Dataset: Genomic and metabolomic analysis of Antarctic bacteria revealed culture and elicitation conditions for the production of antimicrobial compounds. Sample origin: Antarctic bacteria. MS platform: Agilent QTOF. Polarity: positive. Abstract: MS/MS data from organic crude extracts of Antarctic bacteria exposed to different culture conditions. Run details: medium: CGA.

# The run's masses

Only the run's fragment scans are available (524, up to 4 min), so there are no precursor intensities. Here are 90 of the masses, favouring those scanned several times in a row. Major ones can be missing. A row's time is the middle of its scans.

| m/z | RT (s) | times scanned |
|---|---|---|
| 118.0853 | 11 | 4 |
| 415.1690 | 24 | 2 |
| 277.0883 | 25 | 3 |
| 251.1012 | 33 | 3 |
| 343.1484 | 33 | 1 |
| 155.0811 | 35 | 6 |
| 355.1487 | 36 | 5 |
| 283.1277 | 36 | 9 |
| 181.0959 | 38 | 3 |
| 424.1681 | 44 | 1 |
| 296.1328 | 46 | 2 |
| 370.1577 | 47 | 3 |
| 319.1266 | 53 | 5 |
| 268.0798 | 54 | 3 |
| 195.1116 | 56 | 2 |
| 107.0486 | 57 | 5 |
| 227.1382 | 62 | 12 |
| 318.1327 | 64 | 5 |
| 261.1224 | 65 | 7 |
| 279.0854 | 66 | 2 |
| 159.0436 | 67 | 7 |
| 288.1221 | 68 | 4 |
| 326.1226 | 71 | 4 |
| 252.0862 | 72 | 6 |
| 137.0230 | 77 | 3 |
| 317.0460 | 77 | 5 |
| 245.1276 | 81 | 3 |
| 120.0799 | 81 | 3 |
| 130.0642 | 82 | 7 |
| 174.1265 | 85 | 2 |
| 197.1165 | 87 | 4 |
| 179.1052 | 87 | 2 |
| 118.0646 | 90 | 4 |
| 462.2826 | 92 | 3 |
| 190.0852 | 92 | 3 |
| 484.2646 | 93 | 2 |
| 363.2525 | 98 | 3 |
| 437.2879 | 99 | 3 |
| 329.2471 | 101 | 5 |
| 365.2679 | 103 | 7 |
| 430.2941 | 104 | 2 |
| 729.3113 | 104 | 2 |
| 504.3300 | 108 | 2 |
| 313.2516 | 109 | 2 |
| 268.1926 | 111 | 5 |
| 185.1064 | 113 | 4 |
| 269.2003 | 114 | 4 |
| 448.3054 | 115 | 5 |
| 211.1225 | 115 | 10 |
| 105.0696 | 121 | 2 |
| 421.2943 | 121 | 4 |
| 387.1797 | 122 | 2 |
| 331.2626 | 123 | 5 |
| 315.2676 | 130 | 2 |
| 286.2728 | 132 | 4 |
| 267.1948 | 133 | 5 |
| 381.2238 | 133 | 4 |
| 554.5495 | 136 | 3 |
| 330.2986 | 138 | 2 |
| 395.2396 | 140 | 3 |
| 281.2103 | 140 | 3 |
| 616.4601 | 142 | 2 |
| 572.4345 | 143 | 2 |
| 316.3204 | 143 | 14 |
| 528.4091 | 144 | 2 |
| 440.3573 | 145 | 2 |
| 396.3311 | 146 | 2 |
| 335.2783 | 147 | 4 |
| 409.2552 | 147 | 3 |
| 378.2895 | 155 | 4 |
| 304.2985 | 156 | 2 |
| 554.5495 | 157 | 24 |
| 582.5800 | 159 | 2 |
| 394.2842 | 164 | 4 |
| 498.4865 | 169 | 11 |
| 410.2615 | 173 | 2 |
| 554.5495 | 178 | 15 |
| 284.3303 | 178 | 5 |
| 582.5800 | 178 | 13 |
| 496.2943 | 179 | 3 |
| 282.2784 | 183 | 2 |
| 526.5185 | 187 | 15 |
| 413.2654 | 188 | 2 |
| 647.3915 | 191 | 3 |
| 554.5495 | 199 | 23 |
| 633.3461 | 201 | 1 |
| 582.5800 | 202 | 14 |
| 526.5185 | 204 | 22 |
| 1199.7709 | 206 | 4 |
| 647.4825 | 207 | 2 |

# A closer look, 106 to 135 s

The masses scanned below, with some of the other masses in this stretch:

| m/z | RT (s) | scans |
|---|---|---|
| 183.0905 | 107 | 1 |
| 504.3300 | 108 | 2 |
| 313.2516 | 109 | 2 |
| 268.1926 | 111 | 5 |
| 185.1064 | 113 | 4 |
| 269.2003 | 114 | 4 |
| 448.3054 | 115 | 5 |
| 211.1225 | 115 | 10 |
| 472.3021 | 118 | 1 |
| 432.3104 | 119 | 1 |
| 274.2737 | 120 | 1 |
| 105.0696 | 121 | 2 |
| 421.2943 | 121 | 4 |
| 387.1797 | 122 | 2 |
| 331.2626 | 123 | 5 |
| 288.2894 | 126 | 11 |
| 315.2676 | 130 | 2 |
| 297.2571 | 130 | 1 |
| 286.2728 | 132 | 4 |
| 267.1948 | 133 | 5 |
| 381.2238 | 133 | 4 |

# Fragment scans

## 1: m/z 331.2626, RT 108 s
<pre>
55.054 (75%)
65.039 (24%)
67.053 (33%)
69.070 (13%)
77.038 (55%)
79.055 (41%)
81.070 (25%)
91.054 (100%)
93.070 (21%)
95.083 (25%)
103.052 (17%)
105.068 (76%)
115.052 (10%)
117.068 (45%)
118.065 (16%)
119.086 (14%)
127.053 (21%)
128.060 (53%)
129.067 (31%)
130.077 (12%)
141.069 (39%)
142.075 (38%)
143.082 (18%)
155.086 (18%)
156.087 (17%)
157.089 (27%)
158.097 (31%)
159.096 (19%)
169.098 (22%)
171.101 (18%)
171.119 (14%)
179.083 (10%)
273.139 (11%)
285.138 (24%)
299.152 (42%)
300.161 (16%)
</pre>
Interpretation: Ion formula probably C22H35O2+. This scan alone may not settle the call.
Annotated peaks:
155.086 C12H11+
141.069 C11H9+
127.053 C10H7+
119.086 C9H11+
105.068 C8H9+
93.070 C7H9+
91.054 C7H7+
81.070 C6H9+
79.055 C6H7+
77.038 C6H5+
69.070 C5H9+
67.053 C5H7+
65.039 C5H5+
55.054 C4H7+

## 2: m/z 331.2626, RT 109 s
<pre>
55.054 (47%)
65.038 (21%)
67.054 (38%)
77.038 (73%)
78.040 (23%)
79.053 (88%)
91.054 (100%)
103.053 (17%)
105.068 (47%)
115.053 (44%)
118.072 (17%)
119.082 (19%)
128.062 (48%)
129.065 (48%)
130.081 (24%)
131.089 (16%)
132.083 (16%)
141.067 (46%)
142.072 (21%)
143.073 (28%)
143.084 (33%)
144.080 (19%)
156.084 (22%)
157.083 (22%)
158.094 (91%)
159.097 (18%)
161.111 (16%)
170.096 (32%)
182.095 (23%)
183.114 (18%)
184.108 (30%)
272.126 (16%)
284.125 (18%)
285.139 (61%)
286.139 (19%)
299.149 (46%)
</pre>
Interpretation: Ion formula probably C22H35O2+. Much of the strong signal is not assigned to this ion.

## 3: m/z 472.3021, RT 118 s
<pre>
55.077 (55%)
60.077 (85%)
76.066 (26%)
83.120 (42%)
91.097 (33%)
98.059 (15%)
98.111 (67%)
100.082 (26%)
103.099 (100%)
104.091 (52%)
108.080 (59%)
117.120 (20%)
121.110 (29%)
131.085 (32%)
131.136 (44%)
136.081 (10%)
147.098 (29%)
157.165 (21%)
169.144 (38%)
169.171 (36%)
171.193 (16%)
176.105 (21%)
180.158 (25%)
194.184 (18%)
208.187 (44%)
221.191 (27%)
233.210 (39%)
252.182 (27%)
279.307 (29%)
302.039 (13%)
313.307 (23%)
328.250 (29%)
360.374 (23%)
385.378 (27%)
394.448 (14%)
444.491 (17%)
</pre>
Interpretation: Fragments with one fitting formula: 169.171 C10H21N2+, 103.099 C3H11N4+. No formula scored well. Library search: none.

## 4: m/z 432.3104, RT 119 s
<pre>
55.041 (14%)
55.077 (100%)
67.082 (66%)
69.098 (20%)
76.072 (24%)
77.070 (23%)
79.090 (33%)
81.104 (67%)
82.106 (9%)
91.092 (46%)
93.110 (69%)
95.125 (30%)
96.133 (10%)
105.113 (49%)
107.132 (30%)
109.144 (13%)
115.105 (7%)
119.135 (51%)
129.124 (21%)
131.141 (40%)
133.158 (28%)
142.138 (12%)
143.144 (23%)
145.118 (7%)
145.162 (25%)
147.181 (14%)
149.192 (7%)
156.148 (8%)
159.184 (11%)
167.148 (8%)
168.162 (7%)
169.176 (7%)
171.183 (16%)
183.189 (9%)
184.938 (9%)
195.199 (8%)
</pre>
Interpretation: Ion formula probably C26H42NO4+. This scan alone may not settle the call. Much of the strong signal is not assigned to this ion.

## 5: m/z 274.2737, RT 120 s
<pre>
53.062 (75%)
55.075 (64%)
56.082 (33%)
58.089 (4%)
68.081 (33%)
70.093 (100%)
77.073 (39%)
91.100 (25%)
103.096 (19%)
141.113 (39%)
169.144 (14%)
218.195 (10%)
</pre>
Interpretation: Ion formula probably C16H36NO2+. This scan alone may not settle the call. Much of the strong signal is not assigned to this ion.

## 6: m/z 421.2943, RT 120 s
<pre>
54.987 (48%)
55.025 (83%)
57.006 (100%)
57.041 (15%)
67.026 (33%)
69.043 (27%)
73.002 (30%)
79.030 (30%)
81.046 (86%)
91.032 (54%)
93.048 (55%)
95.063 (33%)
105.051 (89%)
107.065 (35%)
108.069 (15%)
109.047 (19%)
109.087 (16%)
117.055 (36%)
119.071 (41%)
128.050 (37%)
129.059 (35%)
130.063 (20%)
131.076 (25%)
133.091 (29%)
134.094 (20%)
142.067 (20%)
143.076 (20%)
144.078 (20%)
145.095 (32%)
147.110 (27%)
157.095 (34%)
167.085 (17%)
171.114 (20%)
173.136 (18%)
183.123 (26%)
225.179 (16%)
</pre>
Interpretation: Ion formula C25H41O5+; adduct and structure open. This scan alone may not settle the call. Much of the strong signal is not assigned to this ion.

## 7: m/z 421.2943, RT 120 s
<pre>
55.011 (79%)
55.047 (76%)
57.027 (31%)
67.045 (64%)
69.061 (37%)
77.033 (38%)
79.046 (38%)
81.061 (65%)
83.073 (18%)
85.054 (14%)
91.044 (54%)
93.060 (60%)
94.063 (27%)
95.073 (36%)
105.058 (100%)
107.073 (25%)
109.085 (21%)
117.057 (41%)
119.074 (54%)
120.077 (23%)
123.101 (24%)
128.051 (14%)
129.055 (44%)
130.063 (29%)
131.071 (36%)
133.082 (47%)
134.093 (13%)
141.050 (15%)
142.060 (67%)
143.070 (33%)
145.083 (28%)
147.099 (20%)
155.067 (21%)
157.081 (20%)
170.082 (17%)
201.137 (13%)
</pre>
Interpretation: Ion formula C25H41O5+; adduct and structure open. This scan alone may not settle the call. Much of the strong signal is not assigned to this ion.

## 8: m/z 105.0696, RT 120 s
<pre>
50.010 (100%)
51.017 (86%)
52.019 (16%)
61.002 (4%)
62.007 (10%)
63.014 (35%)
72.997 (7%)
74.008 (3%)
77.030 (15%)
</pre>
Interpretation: Ion formula C8H9+; adduct and structure open. Much of the strong signal is not assigned to this ion.

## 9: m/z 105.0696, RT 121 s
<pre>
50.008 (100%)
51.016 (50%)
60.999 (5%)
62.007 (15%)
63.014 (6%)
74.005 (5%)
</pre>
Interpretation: Ion formula C8H9+; adduct and structure open. Much of the strong signal is not assigned to this ion.

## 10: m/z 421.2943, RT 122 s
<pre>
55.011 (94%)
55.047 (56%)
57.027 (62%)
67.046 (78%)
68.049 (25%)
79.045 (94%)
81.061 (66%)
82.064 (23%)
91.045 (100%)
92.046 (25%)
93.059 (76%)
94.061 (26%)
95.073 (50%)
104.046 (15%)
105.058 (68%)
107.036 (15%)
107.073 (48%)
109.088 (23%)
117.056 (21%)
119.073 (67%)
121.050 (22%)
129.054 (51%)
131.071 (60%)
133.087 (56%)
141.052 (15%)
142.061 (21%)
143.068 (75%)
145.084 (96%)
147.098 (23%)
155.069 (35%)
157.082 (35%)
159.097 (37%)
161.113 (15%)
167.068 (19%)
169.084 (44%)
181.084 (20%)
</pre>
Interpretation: Ion formula C25H41O5+; adduct and structure open. This scan alone may not settle the call. Much of the strong signal is not assigned to this ion.

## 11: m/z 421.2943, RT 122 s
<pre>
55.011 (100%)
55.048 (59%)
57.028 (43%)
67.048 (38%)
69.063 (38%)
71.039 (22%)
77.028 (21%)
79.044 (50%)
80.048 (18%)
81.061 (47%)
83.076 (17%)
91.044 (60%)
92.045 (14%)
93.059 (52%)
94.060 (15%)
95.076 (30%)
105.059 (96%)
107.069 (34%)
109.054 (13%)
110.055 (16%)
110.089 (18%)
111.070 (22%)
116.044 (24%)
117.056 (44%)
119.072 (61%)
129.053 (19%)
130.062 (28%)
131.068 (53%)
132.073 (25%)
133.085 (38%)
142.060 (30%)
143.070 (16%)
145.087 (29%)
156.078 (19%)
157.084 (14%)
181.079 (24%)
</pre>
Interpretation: Ion formula C25H41O5+; adduct and structure open. This scan alone may not settle the call. Much of the strong signal is not assigned to this ion.

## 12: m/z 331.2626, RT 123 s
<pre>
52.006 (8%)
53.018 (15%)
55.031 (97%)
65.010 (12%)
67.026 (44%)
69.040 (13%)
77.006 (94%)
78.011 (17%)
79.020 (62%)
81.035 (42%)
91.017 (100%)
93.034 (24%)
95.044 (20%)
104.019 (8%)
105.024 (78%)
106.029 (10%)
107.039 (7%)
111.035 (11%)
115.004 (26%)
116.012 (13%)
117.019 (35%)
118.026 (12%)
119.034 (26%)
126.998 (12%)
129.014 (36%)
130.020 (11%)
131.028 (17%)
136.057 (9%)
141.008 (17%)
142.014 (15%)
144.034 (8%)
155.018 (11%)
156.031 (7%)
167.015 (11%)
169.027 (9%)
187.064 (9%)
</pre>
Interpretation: Ion formula C22H35O2+; adduct and structure open. This scan alone may not settle the call. Much of the strong signal is not assigned to this ion.

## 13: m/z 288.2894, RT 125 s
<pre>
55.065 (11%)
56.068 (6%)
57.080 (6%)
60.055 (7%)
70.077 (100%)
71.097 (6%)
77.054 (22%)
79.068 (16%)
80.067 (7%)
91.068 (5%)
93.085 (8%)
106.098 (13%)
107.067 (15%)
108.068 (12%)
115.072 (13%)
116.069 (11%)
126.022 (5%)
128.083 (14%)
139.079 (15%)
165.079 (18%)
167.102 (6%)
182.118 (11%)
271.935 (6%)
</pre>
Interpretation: Ion formula C17H38NO2+; adduct and structure open. This scan alone may not settle the call. Much of the strong signal is not assigned to this ion.

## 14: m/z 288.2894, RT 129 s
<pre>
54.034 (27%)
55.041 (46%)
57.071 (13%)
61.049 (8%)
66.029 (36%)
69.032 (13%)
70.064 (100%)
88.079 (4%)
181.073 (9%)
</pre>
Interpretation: Ion formula C17H38NO2+; adduct and structure open. Likely class: Fatty Acyls.
Annotated peaks:
69.032 C4H5O+
57.071 C4H9+

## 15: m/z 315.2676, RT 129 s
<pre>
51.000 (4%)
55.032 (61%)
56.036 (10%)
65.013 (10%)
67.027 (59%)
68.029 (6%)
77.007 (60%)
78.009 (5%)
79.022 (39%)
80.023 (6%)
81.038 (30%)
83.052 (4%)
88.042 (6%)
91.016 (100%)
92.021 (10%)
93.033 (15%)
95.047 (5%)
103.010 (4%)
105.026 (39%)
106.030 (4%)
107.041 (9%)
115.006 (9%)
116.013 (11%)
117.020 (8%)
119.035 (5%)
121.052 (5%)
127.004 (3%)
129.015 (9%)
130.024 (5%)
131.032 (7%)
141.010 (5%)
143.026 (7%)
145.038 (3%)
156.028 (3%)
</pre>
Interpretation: Ion formula probably C22H35O+. This scan alone may not settle the call. Much of the strong signal is not assigned to this ion.

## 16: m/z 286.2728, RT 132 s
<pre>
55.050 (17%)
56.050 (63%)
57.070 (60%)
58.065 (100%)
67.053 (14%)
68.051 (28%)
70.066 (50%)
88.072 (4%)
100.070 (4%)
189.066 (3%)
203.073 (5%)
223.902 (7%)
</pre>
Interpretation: Ion formula C17H36NO2+; adduct and structure open.
Annotated peaks:
70.066 C4H8N+
68.051 C4H6N+
67.053 C5H7+
58.065 C3H8N+
57.070 C4H9+
56.050 C3H6N+

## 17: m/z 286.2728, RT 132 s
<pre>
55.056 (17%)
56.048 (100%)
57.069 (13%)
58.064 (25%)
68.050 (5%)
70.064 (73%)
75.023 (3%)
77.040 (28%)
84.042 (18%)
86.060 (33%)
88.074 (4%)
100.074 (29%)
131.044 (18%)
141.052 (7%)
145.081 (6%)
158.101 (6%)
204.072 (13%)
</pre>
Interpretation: Ion formula C17H36NO2+; adduct and structure open.
Annotated peaks:
100.074 C5H10NO+
86.060 C4H8NO+
70.064 C4H8N+
68.050 C4H6N+
58.064 C3H8N+
57.069 C4H9+
56.048 C3H6N+

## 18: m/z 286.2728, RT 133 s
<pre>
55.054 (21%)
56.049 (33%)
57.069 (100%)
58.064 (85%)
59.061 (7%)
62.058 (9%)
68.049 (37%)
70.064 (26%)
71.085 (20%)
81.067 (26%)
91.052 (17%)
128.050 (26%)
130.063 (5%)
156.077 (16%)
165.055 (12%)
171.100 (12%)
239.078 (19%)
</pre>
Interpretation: Ion formula C17H36NO2+; adduct and structure open.
Annotated peaks:
71.085 C5H11+
70.064 C4H8N+
68.049 C4H6N+
62.058 C2H8NO+
58.064 C3H8N+
57.069 C4H9+
56.049 C3H6N+
55.054 C4H7+

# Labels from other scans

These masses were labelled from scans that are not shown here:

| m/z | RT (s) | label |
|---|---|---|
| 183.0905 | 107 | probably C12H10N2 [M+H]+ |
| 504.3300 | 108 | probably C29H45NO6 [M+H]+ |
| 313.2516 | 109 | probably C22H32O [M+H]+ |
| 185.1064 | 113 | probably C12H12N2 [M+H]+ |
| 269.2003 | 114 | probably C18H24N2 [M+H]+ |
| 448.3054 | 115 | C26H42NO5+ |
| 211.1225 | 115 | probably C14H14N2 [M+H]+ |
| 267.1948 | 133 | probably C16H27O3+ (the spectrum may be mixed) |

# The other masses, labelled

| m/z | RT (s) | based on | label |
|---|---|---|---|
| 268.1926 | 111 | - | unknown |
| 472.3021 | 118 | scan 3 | unknown |
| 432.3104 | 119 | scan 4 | tentatively C26H42NO4+ (the spectrum may be mixed) |
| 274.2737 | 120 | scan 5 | tentatively C16H36NO2+ (the spectrum may be mixed) |
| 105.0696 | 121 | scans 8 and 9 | probably C8H9+ (the spectrum may be mixed) |
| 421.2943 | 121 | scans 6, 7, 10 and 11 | probably C25H41O5+ (the spectrum may be mixed) |
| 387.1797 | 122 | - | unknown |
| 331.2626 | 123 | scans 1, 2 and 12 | tentatively C22H35O2+ |
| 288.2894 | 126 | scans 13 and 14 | probably C17H38NO2+ (the spectrum may be mixed) |
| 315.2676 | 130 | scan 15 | tentatively C22H35O+ (the spectrum may be mixed) |
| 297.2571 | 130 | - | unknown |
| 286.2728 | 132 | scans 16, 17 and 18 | C17H36NO2+ |
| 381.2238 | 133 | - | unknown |